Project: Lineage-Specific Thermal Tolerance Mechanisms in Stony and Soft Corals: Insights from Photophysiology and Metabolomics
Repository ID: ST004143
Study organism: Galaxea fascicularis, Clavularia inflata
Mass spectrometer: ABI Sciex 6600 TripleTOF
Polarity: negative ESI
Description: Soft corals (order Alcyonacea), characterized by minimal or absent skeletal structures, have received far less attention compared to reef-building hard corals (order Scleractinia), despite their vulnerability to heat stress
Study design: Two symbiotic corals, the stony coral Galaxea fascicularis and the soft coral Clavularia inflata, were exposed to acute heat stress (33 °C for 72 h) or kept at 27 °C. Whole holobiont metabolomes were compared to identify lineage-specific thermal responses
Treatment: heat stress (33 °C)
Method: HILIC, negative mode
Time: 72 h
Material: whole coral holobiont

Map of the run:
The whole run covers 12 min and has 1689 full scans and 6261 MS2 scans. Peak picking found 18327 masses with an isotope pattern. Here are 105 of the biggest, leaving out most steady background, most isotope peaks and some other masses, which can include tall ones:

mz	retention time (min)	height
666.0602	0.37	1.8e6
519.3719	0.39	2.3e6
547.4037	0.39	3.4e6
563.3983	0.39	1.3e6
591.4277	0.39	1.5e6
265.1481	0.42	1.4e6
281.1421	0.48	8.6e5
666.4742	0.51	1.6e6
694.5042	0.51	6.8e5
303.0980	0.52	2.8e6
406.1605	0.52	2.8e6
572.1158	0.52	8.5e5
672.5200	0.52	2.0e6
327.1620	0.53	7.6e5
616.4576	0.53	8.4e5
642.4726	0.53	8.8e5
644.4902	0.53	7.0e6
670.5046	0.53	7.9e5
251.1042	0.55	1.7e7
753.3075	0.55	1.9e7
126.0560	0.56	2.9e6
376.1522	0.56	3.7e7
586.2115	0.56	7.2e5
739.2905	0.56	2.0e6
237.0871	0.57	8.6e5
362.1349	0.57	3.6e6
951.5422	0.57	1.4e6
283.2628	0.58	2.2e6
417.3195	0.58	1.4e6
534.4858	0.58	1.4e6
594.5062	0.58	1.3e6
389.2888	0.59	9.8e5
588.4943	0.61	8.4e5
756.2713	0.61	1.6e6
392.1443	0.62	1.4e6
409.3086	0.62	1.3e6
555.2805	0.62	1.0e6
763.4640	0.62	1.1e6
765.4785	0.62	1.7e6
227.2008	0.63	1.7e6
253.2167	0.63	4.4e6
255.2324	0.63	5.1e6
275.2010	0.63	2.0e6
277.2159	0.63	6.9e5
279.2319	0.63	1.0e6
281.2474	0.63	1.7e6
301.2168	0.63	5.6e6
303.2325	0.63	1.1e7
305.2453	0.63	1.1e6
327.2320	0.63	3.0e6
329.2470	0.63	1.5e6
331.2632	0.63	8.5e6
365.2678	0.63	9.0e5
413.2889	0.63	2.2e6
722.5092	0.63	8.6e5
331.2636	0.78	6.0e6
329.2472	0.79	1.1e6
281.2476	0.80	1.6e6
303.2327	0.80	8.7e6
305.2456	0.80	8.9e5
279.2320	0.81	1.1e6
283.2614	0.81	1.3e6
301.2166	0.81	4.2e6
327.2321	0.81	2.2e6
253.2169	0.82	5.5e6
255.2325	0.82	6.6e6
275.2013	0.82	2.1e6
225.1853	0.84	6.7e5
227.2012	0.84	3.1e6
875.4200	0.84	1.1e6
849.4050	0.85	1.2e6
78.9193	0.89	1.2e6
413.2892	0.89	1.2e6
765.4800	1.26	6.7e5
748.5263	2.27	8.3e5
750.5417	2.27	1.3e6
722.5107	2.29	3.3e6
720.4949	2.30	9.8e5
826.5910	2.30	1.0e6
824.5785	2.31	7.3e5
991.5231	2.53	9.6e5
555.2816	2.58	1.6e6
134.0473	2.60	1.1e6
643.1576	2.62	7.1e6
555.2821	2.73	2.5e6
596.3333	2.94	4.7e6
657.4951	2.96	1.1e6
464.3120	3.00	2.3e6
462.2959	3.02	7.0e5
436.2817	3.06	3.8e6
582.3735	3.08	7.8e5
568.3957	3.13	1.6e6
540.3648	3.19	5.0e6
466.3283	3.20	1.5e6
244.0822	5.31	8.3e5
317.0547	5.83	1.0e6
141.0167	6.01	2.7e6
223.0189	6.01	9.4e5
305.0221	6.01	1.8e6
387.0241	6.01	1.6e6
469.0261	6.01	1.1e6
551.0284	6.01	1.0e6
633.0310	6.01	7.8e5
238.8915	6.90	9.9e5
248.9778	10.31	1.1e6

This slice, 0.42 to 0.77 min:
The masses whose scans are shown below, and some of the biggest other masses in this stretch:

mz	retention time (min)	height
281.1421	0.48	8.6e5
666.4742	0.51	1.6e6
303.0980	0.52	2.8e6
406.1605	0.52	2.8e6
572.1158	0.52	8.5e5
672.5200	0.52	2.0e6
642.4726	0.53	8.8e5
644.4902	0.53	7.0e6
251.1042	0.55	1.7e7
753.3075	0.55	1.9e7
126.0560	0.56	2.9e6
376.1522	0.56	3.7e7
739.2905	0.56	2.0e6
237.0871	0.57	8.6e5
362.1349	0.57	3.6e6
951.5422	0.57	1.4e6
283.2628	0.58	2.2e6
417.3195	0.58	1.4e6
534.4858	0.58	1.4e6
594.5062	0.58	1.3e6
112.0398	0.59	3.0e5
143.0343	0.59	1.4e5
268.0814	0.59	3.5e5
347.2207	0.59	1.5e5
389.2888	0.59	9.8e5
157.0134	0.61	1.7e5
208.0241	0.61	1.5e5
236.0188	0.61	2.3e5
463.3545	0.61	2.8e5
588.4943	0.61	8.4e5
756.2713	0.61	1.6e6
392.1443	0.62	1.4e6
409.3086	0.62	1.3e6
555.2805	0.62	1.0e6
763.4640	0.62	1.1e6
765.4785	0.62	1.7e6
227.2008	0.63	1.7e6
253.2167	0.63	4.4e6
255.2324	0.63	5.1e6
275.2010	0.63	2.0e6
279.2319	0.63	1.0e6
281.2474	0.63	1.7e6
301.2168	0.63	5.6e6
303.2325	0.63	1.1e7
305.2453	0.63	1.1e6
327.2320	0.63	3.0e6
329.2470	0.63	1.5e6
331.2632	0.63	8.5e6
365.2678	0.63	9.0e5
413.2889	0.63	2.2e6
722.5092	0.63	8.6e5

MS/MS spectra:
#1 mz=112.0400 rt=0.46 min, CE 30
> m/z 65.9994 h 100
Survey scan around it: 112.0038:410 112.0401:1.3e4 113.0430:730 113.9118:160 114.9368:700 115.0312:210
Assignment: Ion C5H6NO2-, likely [M-H]- of C5H7NO2; structure open. (p = 0.98).
Peak assignments:
- 65.9994: C3NO- loss of C2H6O
Structure candidates for C5H7NO2 [M-H]-, most likely first:
- Ethyl cyanoacetate, CCOC(=O)CC#N (0.41)
- 1,3-dihydroxypyridine, OC1=CC=CN(O)C1 (0.07)
- 3-amino-4-methyl-2H-furan-5-one, CC1=C(N)COC1=O (0.06)
- 3-hydroxy-4-methyl-1,2-dihydropyrrol-5-one, CC1=C(O)CNC1=O (0.04)
- something else (0.42)

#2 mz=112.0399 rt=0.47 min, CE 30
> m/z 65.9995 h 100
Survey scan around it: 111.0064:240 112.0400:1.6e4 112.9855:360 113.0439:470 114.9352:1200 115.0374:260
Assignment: The ion is C5H6NO2-. This scan alone may not settle the call.

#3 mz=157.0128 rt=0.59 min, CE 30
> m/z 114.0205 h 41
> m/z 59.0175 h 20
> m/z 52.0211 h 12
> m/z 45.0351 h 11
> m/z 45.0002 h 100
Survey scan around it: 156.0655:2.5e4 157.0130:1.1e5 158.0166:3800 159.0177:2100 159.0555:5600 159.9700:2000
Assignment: Tentative composition C6H5O5-. This scan alone may not settle the call. Much of the strong signal is not assigned to this ion.

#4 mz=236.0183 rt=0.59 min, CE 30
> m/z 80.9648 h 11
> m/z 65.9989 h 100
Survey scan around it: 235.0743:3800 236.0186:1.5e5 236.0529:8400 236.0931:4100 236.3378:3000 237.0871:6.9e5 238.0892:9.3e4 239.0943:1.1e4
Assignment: Tentative composition C10H6NO6-. This scan alone may not settle the call. (p = 0.75).
Peak assignments:
- 65.9989: C3NO-

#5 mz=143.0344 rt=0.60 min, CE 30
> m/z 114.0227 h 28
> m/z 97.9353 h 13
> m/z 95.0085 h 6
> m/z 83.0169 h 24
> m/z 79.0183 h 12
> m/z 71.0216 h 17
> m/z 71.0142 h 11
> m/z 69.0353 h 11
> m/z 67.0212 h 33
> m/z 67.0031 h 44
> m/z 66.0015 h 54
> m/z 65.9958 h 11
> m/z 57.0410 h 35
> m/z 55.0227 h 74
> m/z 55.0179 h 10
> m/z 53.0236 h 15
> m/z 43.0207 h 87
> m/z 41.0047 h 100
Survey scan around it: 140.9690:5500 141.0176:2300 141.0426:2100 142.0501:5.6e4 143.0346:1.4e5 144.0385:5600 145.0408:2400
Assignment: Tentative composition C6H7O4-. Much of the strong signal is not assigned to this ion.

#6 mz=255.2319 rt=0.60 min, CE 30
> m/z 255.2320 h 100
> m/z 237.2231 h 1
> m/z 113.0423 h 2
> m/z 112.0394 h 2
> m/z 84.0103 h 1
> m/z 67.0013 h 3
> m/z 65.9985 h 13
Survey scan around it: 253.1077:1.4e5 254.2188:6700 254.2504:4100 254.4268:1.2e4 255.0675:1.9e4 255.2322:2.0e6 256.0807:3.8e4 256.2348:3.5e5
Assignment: The ion is C16H31O2-.

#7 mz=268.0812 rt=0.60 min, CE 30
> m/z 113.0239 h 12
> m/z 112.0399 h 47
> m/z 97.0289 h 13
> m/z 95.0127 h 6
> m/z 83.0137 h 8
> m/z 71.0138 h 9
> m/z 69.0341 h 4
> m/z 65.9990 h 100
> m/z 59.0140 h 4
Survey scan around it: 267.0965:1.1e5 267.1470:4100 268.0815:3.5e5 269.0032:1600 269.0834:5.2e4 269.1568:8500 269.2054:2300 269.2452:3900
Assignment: Tentative composition C12H14NO6-. This ion alone may not settle the call. (p = 0.65).
Peak assignments:
- 59.0140: C2H3O2-
- 65.9990: C3NO-
- 69.0341: C4H5O-
- 71.0138: C3H3O2-
- 83.0137: C4H3O2-
- 95.0127: C5H3O2-
- 97.0289: C5H5O2-
- 112.0399: C5H6NO2-
- 113.0239: C5H5O3-

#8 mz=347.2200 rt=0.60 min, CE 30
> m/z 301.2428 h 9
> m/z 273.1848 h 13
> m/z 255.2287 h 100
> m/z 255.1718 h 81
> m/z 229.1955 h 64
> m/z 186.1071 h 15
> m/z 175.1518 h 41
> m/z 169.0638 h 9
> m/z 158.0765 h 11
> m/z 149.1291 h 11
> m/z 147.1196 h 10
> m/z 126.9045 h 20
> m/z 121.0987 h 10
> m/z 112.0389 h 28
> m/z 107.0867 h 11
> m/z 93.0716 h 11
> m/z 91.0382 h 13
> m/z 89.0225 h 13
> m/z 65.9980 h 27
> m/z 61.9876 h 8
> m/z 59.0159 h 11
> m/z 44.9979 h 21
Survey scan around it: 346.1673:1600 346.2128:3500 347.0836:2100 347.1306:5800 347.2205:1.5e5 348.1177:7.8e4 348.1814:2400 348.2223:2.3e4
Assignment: The ion is C21H31O4-. This scan alone may not settle the call. Much of the strong signal is not assigned to this ion.

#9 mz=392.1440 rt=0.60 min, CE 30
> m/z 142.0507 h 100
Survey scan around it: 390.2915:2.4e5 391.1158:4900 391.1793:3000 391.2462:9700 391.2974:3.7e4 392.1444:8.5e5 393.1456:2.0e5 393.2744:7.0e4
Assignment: By mass alone: 142.0507 C6H8NO3-. Candidate ion formulas, none certain: C18H22N3O7-, score 0.29. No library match.

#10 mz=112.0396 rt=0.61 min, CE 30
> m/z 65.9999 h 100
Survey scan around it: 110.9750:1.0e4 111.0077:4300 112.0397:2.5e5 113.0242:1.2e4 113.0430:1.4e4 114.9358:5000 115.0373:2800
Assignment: Appears at about the same time as scan 7, which has this ion among its fragments, so it may be a piece formed before the scan. Without that clue: The ion is C5H6NO2-. This scan alone may not settle the call.

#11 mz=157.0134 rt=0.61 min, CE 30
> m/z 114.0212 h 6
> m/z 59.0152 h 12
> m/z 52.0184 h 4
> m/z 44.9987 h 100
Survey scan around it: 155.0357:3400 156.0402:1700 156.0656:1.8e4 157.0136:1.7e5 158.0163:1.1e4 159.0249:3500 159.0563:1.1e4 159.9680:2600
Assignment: Tentative composition C6H5O5-. This scan alone may not settle the call. (p = 0.87).
Peak assignments:
- 44.9987: CHO2-

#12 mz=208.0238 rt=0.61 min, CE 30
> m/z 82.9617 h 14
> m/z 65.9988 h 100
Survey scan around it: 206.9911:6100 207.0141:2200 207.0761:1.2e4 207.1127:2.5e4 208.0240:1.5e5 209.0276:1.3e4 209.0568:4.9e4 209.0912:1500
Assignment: Tentative composition C9H6NO5-. (p = 0.62).
Peak assignments:
- 65.9988: C3NO-

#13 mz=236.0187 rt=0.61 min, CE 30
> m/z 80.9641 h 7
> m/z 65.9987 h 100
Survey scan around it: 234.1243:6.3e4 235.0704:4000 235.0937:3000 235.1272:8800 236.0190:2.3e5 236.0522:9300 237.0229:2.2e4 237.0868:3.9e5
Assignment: Tentative composition C10H6NO6-. This scan alone may not settle the call. (p = 0.75).
Peak assignments:
- 65.9987: C3NO-

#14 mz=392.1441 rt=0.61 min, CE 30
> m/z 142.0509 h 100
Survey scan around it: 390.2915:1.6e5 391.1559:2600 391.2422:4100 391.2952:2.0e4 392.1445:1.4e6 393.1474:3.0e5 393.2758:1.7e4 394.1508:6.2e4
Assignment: By mass alone: 142.0509 C6H8NO3-. Candidate ion formulas, none certain: C18H22N3O7-, score 0.33. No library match.

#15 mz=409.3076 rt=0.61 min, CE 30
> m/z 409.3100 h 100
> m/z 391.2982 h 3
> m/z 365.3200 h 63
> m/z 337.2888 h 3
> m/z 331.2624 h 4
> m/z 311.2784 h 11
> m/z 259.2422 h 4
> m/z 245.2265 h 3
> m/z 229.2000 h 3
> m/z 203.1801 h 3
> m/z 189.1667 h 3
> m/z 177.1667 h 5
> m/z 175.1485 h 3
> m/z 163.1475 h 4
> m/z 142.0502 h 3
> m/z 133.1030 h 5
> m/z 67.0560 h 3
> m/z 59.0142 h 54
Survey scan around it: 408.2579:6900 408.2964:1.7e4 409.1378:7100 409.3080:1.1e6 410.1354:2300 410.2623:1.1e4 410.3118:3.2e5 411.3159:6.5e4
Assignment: A weak lead: FA 28:7, C28H42O2, [M-H]-. (p = 0.53).
Peak assignments:
- 59.0142: C2H3O2-
- 67.0560: C5H7-
- 133.1030: C10H13-
- 175.1485: C13H19-
- 203.1801: C15H23-
- 245.2265: C18H29-
- 259.2422: C19H31-
- 331.2624: C22H35O2- loss of C6H6
- 337.2888: C25H37- loss of C3H4O2
- 365.3200: C27H41- loss of CO2
- 391.2982: C28H39O- loss of H2O
- 409.3100: C28H41O2- precursor

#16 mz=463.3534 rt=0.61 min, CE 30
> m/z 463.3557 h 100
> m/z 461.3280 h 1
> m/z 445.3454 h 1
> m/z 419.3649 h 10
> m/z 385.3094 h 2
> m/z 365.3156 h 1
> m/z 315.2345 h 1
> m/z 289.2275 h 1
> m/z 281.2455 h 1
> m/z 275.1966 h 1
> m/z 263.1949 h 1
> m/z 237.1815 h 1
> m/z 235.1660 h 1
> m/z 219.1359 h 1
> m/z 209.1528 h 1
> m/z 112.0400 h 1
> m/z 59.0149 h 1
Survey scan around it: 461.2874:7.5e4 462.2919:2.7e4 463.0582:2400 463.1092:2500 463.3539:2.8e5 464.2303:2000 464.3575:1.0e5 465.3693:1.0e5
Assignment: Formula only (level 4): C27H48N2O4, [M-H]-.
Peak assignments:
- 112.0400: C5H6NO2-
- 219.1359: C9H19N2O4-
- 235.1660: C10H23N2O4-
- 237.1815: C10H25N2O4-
- 275.1966: C13H27N2O4-
- 289.2275: C18H29N2O-
- 365.3156: C22H41N2O2- loss of C5H6O2
- 385.3094: C26H41O2- loss of CH6N2O2
- 419.3649: C26H47N2O2- loss of CO2
- 445.3454: C27H45N2O3- loss of H2O
- 463.3557: C27H47N2O4- precursor

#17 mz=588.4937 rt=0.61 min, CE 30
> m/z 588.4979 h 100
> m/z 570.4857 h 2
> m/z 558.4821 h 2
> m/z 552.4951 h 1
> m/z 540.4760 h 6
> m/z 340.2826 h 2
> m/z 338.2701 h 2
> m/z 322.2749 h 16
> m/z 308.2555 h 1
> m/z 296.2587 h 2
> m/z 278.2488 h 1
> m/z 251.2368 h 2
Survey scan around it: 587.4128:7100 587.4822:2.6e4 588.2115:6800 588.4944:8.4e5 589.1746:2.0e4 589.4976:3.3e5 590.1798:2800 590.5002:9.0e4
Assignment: A weak lead: Cer 37:4;O3, C37H67NO4, [M-H]-. (p = 0.57).
Peak assignments:
- 251.2368: C17H31O-
- 278.2488: C18H32NO-
- 296.2587: C18H34NO2-
- 322.2749: C20H36NO2-
- 338.2701: C20H36NO3-
- 540.4760: C36H62NO2- loss of CH4O2
- 570.4857: C37H64NO3- loss of H2O
- 588.4979: C37H66NO4- precursor

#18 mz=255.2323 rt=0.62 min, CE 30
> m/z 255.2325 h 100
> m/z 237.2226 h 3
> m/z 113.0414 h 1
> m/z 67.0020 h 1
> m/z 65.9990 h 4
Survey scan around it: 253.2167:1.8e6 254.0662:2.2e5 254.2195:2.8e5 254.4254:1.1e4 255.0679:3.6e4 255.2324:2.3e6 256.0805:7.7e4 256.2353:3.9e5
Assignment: Tentative composition C16H31O2-.

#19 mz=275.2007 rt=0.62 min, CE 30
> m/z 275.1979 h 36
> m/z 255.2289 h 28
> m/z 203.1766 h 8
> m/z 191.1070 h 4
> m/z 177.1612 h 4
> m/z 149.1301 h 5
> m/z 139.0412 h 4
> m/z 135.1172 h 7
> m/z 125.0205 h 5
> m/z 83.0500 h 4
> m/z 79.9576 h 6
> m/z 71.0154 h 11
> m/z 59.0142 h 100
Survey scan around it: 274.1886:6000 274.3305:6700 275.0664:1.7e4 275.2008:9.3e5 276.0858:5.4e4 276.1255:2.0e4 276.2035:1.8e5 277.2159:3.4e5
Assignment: Ion C18H27O2-, likely [M-H]- of C18H28O2; structure open. (p = 0.92). Likely class: Fatty Acyls. This scan alone may not settle the call.
Peak assignments:
- 59.0142: C2H3O2-
- 83.0500: C5H7O-
- 135.1172: C10H15-
- 191.1070: C12H15O2- loss of C6H12
- 275.1979: C18H27O2- precursor

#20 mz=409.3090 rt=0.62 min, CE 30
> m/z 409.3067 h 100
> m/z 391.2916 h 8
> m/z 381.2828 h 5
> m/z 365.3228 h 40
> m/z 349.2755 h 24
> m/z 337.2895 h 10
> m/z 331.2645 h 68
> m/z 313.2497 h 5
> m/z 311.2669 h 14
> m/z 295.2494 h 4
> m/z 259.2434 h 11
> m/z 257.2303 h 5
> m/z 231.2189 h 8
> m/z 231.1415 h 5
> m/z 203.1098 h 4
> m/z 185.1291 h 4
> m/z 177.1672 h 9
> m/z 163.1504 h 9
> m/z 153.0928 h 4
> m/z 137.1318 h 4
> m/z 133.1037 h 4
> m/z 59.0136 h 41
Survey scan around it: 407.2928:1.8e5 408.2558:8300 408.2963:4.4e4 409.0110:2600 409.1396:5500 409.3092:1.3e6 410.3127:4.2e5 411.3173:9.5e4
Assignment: Losses from the precursor: C6H6 to 331.2645. Candidate ion formulas, none certain: C28H41O2-, score 0.66. The first would be C28H42O2 as [M-H]-. If C28H41O2-: assigned product ions: 365.3228 C27H41-, 337.2895 C25H37-, 331.2645 C22H35O2-, 259.2434 C19H31-, 59.0136 C2H3O2-. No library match.

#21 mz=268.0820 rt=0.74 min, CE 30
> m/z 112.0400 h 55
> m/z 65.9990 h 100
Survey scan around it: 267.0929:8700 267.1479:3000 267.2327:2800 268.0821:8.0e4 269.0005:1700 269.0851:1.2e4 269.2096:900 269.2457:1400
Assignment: Tentative composition C12H14NO6-. This ion alone may not settle the call. (p = 0.65).
Peak assignments:
- 65.9990: C3NO-
- 112.0400: C5H6NO2-

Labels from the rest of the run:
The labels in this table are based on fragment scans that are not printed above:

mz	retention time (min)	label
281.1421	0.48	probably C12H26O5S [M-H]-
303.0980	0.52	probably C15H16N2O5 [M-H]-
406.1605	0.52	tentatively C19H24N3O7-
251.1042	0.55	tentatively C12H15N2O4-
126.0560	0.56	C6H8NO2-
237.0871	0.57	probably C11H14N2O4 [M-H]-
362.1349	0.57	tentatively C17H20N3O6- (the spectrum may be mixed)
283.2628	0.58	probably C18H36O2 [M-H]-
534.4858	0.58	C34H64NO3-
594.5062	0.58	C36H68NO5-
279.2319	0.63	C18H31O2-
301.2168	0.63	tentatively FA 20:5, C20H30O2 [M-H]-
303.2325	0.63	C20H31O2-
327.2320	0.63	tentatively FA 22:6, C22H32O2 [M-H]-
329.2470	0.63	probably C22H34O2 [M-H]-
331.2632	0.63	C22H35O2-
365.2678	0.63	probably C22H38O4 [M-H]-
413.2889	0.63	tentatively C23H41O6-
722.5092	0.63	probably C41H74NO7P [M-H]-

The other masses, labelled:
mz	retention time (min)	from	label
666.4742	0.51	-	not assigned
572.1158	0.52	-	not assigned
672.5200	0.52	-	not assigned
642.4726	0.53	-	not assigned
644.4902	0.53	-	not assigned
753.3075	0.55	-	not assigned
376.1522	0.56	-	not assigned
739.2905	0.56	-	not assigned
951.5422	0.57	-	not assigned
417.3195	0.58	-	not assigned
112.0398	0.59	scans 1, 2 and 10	probably C5H7NO2 [M-H]-
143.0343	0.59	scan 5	tentatively C6H7O4- (the spectrum may be mixed)
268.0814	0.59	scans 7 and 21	tentatively C12H14NO6-
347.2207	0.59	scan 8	probably C21H31O4- (the spectrum may be mixed)
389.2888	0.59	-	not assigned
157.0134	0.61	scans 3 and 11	tentatively C6H5O5- (the spectrum may be mixed)
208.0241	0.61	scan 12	tentatively C9H6NO5-
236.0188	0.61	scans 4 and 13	tentatively C10H6NO6-
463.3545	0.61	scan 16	probably C27H48N2O4 [M-H]-
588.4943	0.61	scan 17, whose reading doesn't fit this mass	not assigned
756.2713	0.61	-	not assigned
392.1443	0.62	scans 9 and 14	not assigned
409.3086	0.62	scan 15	tentatively FA 28:7, C28H42O2 [M-H]-
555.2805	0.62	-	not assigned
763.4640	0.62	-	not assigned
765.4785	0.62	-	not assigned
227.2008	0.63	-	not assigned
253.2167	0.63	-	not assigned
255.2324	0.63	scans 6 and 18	probably C16H31O2-
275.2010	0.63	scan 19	probably C18H28O2 [M-H]-
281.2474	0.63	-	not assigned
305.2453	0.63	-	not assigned